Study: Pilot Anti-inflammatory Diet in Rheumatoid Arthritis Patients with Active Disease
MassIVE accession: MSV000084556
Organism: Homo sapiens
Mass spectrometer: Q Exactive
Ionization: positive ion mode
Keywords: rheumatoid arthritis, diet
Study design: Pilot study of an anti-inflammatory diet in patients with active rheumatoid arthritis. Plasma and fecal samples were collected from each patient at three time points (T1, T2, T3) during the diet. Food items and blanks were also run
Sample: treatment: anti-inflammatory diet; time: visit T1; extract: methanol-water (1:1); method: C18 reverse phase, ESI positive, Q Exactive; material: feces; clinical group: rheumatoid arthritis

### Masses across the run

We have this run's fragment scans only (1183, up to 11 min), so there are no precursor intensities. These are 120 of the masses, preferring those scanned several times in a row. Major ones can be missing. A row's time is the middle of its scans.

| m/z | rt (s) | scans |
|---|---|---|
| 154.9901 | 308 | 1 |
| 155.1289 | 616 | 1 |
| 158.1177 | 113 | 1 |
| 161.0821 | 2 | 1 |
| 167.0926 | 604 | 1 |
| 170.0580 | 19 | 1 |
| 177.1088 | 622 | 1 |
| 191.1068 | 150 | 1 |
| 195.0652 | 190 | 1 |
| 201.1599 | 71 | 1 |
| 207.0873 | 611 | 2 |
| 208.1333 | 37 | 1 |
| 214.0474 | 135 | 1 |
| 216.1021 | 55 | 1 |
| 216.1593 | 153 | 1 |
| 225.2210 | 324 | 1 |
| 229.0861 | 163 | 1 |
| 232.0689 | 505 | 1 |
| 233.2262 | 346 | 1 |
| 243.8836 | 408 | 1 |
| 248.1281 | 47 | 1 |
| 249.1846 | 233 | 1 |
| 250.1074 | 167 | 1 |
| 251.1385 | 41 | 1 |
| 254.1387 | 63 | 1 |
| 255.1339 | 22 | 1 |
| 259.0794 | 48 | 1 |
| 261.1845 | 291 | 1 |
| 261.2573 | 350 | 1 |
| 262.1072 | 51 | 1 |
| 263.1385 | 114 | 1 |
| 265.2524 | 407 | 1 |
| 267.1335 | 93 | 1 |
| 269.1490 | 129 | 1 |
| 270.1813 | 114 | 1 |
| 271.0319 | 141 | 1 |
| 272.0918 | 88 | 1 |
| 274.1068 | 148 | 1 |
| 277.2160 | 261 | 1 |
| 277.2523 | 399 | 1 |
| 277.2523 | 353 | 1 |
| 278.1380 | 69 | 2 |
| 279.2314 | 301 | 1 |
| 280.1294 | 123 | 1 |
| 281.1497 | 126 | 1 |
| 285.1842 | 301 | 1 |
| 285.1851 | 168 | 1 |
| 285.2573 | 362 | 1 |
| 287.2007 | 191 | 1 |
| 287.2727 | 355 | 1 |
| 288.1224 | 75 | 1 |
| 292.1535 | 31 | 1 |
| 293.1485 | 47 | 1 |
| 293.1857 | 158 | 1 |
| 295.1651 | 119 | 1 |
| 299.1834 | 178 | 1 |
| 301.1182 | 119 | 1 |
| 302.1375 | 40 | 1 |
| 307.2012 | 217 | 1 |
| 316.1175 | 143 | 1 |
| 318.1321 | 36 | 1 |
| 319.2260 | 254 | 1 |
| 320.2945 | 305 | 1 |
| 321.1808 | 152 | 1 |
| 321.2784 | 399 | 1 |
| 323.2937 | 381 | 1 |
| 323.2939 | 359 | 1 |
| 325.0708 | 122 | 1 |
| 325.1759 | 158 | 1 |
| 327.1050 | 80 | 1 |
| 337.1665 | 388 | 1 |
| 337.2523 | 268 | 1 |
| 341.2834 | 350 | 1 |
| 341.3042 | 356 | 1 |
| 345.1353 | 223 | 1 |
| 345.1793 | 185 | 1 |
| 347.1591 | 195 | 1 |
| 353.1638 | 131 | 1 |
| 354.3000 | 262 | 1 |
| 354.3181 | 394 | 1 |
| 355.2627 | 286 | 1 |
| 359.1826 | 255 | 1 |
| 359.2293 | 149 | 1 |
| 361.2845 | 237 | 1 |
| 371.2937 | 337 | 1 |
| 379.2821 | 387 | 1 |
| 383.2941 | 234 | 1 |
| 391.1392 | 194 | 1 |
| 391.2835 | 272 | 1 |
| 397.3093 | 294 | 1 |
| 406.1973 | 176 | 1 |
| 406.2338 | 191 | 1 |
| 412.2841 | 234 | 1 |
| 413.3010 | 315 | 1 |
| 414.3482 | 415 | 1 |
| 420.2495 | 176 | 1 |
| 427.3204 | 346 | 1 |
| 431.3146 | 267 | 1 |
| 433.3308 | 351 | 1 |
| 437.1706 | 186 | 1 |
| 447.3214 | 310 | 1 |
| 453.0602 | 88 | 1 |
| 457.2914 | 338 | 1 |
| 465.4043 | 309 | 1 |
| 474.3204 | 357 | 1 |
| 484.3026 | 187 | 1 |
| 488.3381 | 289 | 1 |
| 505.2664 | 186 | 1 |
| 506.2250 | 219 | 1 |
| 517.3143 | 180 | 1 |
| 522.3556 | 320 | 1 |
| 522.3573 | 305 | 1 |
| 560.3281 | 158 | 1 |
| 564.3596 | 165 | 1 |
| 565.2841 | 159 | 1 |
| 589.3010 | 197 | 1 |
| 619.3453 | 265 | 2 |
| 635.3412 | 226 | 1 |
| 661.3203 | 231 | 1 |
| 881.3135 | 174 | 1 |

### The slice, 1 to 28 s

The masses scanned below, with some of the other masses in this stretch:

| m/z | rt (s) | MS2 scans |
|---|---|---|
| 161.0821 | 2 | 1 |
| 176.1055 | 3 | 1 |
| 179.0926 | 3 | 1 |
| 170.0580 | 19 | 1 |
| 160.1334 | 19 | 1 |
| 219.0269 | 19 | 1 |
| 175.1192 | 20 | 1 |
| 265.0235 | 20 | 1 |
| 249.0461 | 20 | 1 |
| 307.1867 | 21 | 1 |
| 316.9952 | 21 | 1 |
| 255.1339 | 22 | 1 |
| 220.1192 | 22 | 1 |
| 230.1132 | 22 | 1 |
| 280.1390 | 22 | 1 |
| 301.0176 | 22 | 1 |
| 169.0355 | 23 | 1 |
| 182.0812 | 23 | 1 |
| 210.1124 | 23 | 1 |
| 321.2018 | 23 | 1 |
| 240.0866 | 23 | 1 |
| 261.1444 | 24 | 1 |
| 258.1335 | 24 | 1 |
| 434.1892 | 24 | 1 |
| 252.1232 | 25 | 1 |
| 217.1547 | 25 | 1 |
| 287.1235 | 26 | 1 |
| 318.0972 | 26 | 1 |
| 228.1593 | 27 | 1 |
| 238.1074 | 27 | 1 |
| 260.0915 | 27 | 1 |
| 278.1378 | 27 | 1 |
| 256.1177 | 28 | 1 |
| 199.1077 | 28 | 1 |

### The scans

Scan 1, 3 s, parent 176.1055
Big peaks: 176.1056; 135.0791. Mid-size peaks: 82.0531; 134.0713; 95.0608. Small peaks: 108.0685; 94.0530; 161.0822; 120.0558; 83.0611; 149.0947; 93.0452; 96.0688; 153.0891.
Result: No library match. No formula scored well. By mass alone: 161.0822 C8H9N4+, 134.0713 C7H8N3+, 120.0558 C6H6N3+, 83.0611 C4H7N2+.

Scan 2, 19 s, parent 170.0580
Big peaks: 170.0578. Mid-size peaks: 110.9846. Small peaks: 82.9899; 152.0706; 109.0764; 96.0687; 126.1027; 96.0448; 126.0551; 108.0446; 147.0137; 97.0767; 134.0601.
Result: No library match. No formula scored well. Losses from the precursor: C3H9N to 110.9846. By mass alone: 96.0448 C5H6NO+.

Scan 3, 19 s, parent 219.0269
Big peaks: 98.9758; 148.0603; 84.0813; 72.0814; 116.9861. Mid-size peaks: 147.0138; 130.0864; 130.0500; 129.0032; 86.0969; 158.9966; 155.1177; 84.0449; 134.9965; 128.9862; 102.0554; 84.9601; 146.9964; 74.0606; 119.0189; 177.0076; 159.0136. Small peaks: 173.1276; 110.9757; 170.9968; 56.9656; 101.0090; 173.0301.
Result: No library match. No formula scored well. By mass alone: 130.0500 C5H8NO3+, 102.0554 C4H8NO2+, 84.0449 C4H6NO+, 74.0606 C3H8NO+.

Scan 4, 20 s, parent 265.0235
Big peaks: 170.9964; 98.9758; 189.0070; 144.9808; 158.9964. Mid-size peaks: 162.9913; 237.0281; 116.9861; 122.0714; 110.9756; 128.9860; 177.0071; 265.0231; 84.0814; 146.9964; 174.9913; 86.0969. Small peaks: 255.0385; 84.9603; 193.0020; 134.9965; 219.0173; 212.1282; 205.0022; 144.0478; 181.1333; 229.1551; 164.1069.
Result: Likely calcium adduct ion: CaC7H13O8+. Estimated probability 0.97.

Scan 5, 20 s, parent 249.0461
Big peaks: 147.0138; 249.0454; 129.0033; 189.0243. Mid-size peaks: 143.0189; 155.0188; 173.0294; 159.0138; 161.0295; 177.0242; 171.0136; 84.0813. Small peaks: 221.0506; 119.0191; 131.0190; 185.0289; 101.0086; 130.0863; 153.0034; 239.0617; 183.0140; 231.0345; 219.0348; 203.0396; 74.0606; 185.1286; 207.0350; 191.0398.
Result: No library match. No formula scored well. Losses from the precursor: CO to 221.0506, C2H4O2 to 189.0243.

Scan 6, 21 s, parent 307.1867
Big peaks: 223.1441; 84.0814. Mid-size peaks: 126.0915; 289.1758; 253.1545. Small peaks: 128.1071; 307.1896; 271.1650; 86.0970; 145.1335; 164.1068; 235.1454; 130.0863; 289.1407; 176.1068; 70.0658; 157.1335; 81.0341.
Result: Ion C13H27N2O6+, likely [M+H]+ of C13H26N2O6; structure open. Estimated probability 0.99. Class: Organooxygen compounds.
Peaks:
- 84.0814 = C5H10N+
- 86.0970 = C5H12N+
- 126.0915 = C7H12NO+
- 128.1071 = C7H14NO+
- 130.0863 = C6H12NO2+
- 145.1335 = C7H17N2O+
- 164.1068 = C10H14NO+
- 176.1068 = C11H14NO+
- 223.1441 = C12H19N2O2+
- 235.1454 = C13H19N2O2+
- 253.1545 = C13H21N2O3+ loss of 3 H2O
- 271.1650 = C13H23N2O4+ loss of 2 H2O
- 289.1758 = C13H25N2O5+ loss of H2O
- 307.1896 = C13H27N2O6+ precursor
Structure candidates for C13H26N2O6 [M+H]+, most likely first:
- CC(=O)NCCCCCNCC(=O)C(O)C(O)C(O)CO (in silico) 0.18
- CC(=O)NCCCCCNCC1(O)OC(CO)C(O)C1O (in silico) 0.03
- other 0.79

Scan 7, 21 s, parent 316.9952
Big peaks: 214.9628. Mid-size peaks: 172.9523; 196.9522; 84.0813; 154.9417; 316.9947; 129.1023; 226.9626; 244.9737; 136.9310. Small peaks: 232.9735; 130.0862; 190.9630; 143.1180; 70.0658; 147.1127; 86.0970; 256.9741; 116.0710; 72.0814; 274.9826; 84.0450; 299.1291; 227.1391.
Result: Likely inorganic or metal-containing ion. Estimated probability 0.80.

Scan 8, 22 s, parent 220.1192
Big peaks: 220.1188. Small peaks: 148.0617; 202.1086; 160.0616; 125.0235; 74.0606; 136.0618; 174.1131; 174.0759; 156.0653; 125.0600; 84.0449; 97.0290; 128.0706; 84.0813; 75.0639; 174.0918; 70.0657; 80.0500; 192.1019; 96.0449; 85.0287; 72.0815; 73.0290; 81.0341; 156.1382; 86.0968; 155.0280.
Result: Tentatively Zeatin, CC(=CCNc1nc[nH]c2ncnc1-2)CO (C10H13N5O, [M+H]+). Estimated probability 0.50.
Peaks:
- 70.0657 = C4H8N+
- 72.0815 = C4H10N+
- 74.0606 = C3H8NO+
- 80.0500 = C5H6N+
- 81.0341 = C5H5O+
- 84.0449 = C4H6NO+
- 84.0813 = C5H10N+
- 96.0449 = C5H6NO+
- 136.0618 = C5H6N5+ loss of C5H8O
- 148.0617 = C6H6N5+ loss of C4H8O
- 160.0616 = C7H6N5+ loss of C3H8O
- 202.1086 = C10H12N5+ loss of H2O
- 220.1188 = C10H14N5O+ precursor
Structure candidates for C10H13N5O [M+H]+, most likely first:
- Zeatin, CC(=CCNc1nc[nH]c2ncnc1-2)CO 0.50
- [1-(7H-purin-6-yl)pyrrolidin-2-yl]methanol, OCC1CCCN1c1ncnc2nc[nH]c12 0.22
- 1-(7H-purin-6-yl)piperidin-4-ol, OC1CCN(c2ncnc3nc[nH]c23)CC1 0.06
- other 0.22

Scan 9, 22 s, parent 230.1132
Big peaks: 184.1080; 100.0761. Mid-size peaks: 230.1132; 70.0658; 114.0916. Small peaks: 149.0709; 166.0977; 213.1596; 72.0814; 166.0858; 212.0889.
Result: Ion formula C9H16N3O4+; adduct and structure open. Estimated probability 0.96.
Peaks:
- 70.0658 = C4H8N+
- 100.0761 = C5H10NO+
- 114.0916 = C6H12NO+
- 149.0709 = C8H9N2O+
- 166.0977 = C8H12N3O+ loss of CH2O2 + H2O
- 184.1080 = C8H14N3O2+ loss of CH2O2
- 230.1132 = C9H16N3O4+ precursor

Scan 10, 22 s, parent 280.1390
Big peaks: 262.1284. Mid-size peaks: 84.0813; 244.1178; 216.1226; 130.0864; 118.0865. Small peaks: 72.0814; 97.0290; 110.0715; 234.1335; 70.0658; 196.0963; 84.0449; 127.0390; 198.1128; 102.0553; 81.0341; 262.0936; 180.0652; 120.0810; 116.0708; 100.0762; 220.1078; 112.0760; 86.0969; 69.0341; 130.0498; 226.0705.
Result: Ion C11H22NO7+, likely [M+H]+ of C11H21NO7; structure open. Estimated probability 0.96. Class: Carboxylic acids and derivatives.
Peaks:
- 69.0341 = C4H5O+
- 70.0658 = C4H8N+
- 72.0814 = C4H10N+
- 81.0341 = C5H5O+
- 84.0449 = C4H6NO+
- 84.0813 = C5H10N+
- 86.0969 = C5H12N+
- 97.0290 = C5H5O2+
- 100.0762 = C5H10NO+
- 102.0553 = C4H8NO2+
- 112.0760 = C6H10NO+
- 116.0708 = C5H10NO2+
- 118.0865 = C5H12NO2+
- 120.0810 = C8H10N+
- 127.0390 = C6H7O3+
- 130.0498 = C5H8NO3+
- 130.0864 = C6H12NO2+
- 180.0652 = C9H10NO3+
- 196.0963 = C10H14NO3+
- 198.1128 = C10H16NO3+
- 216.1226 = C10H18NO4+ loss of CH2O2 + H2O
- 234.1335 = C10H20NO5+ loss of CH2O2
- 244.1178 = C11H18NO5+ loss of 2 H2O
- 262.1284 = C11H20NO6+ loss of H2O
Structure candidates for C11H21NO7 [M+H]+, most likely first:
- CC(C)C(NCC(=O)C(O)C(O)C(O)CO)C(=O)O 0.14
- N-(1-Deoxy-1-fructosyl)valine, CC(C)C(NCC1(O)OC(CO)C(O)C1O)C(=O)O 0.11
- N-(1-deoxy-fructopyranos-1-yl)-valine betaine, CC(C)C(NCC1(O)OCC(O)C(O)C1O)C(=O)O 0.09
- other 0.66

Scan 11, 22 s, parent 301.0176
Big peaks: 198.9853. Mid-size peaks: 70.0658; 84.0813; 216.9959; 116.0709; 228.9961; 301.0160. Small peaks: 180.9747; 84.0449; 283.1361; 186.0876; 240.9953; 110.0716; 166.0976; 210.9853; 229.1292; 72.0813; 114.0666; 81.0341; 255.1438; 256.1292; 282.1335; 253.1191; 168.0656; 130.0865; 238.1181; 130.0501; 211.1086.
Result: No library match. No formula scored well. By mass alone: 84.0813 C5H10N+, 84.0449 C4H6NO+, 81.0341 C5H5O+, 72.0813 C4H10N+, 70.0658 C4H8N+.

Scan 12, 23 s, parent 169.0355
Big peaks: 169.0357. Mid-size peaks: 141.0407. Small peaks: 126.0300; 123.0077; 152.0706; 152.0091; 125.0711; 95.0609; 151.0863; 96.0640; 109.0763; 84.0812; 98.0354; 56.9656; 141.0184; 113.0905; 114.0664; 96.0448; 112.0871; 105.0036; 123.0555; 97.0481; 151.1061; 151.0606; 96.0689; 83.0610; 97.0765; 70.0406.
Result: Tentatively Uric acid, O=c1[nH]c(=O)c2[nH]c(O)nc2[nH]1 (C5H4N4O3, [M+H]+).

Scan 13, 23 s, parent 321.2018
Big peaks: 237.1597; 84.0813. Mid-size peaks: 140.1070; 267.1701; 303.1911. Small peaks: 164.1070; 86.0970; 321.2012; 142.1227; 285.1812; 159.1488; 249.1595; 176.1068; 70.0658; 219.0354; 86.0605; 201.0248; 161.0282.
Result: Ion C14H29N2O6+, likely [M+H]+ of C14H28N2O6; structure open. Estimated probability 0.96.
Peaks:
- 70.0658 = C4H8N+
- 84.0813 = C5H10N+
- 86.0970 = C5H12N+
- 140.1070 = C8H14NO+
- 142.1227 = C8H16NO+
- 159.1488 = C8H19N2O+
- 164.1070 = C10H14NO+
- 176.1068 = C11H14NO+
- 237.1597 = C13H21N2O2+
- 249.1595 = C14H21N2O2+
- 267.1701 = C14H23N2O3+ loss of 3 H2O
- 285.1812 = C14H25N2O4+ loss of 2 H2O
- 303.1911 = C14H27N2O5+ loss of H2O
- 321.2012 = C14H29N2O6+ precursor
Structure candidates for C14H28N2O6 [M+H]+, most likely first:
- CCC(=O)NCCCCCNCC(=O)C(O)C(O)C(O)CO (in silico) 0.20
- other 0.80

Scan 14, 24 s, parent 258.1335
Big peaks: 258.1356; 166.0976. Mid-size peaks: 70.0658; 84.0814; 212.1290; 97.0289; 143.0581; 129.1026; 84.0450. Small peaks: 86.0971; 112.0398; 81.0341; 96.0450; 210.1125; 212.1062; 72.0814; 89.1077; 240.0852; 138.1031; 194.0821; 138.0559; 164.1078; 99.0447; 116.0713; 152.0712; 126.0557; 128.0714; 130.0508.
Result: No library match. No formula scored well. Losses from the precursor: CH2O2 to 212.1290. By mass alone: 166.0976 C8H12N3O+, 164.1078 C10H14NO+, 152.0712 C8H10NO2+, 138.1031 C7H12N3+, 129.1026 C6H13N2O+, 128.0714 C6H10NO2+, 126.0557 C6H8NO2+, 116.0713 C5H10NO2+, 112.0398 C5H6NO2+, 99.0447 C5H7O2+, 97.0289 C5H5O2+, 96.0450 C5H6NO+, 89.1077 C4H13N2+, 86.0971 C5H12N+, 84.0814 C5H10N+, 84.0450 C4H6NO+, 81.0341 C5H5O+, 72.0814 C4H10N+, 70.0658 C4H8N+.

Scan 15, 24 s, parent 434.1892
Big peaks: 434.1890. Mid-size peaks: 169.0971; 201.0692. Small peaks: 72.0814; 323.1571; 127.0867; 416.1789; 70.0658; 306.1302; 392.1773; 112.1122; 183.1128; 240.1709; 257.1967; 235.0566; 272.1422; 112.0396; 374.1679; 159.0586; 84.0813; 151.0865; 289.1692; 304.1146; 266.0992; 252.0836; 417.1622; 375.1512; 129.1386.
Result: Ion C17H32N5O4S2+, likely [M+H]+ of C17H31N5O4S2; structure open. Estimated probability 0.87. Class: Carboxylic acids and derivatives.
Peaks:
- 70.0658 = C4H8N+
- 72.0814 = C4H10N+
- 84.0813 = C5H10N+
- 112.0396 = C5H6NO2+
- 112.1122 = C7H14N+
- 127.0867 = C6H11N2O+
- 129.1386 = C7H17N2+
- 151.0865 = C8H11N2O+
- 159.0586 = C6H11N2OS+
- 169.0971 = C8H13N2O2+
- 183.1128 = C9H15N2O2+
- 235.0566 = C8H15N2O2S2+
- 240.1709 = C12H22N3O2+
- 257.1967 = C12H25N4O2+
- 266.0992 = C9H20N3O2S2+
- 272.1422 = C12H22N3O2S+
- 289.1692 = C12H25N4O2S+
- 304.1146 = C12H22N3O2S2+
- 306.1302 = C12H24N3O2S2+
- 323.1571 = C12H27N4O2S2+
- 374.1679 = C15H28N5O2S2+ loss of C2H4O2
- 375.1512 = C15H27N4O3S2+ loss of C2H5NO
- 416.1789 = C17H30N5O3S2+ loss of H2O
- 417.1622 = C17H29N4O4S2+ loss of NH3
- 434.1890 = C17H32N5O4S2+ precursor

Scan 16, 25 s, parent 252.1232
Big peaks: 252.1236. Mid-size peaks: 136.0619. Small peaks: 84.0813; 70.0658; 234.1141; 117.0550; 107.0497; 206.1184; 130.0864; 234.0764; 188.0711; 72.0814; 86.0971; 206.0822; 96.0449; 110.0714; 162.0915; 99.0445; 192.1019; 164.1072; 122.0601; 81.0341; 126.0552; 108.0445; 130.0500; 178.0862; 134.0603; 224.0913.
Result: Tentative composition C13H18NO4+.

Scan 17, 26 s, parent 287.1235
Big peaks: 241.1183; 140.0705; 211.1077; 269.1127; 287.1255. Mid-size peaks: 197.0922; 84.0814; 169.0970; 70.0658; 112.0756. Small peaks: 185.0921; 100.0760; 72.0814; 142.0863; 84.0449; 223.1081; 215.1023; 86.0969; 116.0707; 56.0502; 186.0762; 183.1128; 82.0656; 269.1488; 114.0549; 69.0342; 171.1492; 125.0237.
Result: Ion C12H19N2O6+, likely [M+H]+ of C12H18N2O6; structure open. Estimated probability 0.78.
Peaks:
- 56.0502 = C3H6N+
- 69.0342 = C4H5O+
- 70.0658 = C4H8N+
- 72.0814 = C4H10N+
- 82.0656 = C5H8N+
- 84.0449 = C4H6NO+
- 84.0814 = C5H10N+
- 86.0969 = C5H12N+
- 100.0760 = C5H10NO+
- 112.0756 = C6H10NO+
- 114.0549 = C5H8NO2+
- 116.0707 = C5H10NO2+
- 125.0237 = C6H5O3+
- 140.0705 = C7H10NO2+
- 142.0863 = C7H12NO2+
- 169.0970 = C8H13N2O2+
- 171.1492 = C9H19N2O+
- 183.1128 = C9H15N2O2+
- 185.0921 = C8H13N2O3+
- 186.0762 = C8H12NO4+
- 197.0922 = C9H13N2O3+ loss of C3H6O3
- 211.1077 = C10H15N2O3+ loss of C2H4O3
- 215.1023 = C9H15N2O4+ loss of C3H4O2
- 223.1081 = C11H15N2O3+ loss of CH2O2 + H2O
- 241.1183 = C11H17N2O4+ loss of CH2O2
- 269.1127 = C12H17N2O5+ loss of H2O
- 287.1255 = C12H19N2O6+ precursor

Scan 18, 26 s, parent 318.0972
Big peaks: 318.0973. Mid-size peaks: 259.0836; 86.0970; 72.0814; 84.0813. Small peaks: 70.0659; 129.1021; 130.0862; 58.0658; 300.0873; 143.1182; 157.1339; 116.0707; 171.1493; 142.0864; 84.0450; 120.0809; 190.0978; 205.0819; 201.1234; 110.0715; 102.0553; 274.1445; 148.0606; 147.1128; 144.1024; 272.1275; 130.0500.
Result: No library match. No formula scored well. Losses from the precursor: H2O to 300.0873. By mass alone: 157.1339 C8H17N2O+, 148.0606 C5H10NO4+, 147.1128 C6H15N2O2+, 144.1024 C7H14NO2+, 143.1182 C7H15N2O+, 130.0862 C6H12NO2+, 130.0500 C5H8NO3+, 120.0809 C8H10N+, 116.0707 C5H10NO2+, 110.0715 C5H8N3+, 102.0553 C4H8NO2+, 86.0970 C5H12N+, 84.0813 C5H10N+, 84.0450 C4H6NO+, 72.0814 C4H10N+, 58.0658 C3H8N+.

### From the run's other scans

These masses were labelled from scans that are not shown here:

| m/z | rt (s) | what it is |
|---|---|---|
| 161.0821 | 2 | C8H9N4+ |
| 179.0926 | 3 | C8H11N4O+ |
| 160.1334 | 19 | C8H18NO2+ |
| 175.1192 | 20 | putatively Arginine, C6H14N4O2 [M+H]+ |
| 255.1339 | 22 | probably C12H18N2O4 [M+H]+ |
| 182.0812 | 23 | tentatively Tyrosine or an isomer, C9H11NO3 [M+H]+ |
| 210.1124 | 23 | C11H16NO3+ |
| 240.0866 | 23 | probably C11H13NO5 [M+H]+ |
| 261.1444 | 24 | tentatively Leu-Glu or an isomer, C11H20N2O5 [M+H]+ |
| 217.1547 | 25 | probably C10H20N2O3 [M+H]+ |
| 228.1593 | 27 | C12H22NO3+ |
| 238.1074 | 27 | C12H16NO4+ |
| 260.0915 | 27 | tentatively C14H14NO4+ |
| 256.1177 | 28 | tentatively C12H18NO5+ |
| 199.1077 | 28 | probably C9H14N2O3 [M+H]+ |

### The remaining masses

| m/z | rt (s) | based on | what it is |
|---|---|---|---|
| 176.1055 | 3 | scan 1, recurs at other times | no label (perhaps background, or a peak's tail) |
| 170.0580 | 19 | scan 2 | no label |
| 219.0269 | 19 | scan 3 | no label |
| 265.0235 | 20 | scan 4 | probably a calcium adduct ion |
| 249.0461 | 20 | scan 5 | no label |
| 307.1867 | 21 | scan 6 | probably C13H26N2O6 [M+H]+ |
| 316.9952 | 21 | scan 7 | probably an inorganic or metal-containing ion |
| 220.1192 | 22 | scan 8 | tentatively Zeatin, C10H13N5O [M+H]+ |
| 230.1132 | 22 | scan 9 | C9H16N3O4+ |
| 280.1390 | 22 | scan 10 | probably C11H21NO7 [M+H]+ |
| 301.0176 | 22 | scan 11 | no label |
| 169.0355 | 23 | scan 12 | tentatively Uric acid, C5H4N4O3 [M+H]+ |
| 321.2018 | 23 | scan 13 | probably C14H28N2O6 [M+H]+ |
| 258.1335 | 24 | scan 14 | no label |
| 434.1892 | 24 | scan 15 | probably C17H31N5O4S2 [M+H]+ |
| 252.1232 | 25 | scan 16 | tentatively C13H18NO4+ |
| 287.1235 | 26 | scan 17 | probably C12H18N2O6 [M+H]+ |
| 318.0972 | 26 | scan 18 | no label |
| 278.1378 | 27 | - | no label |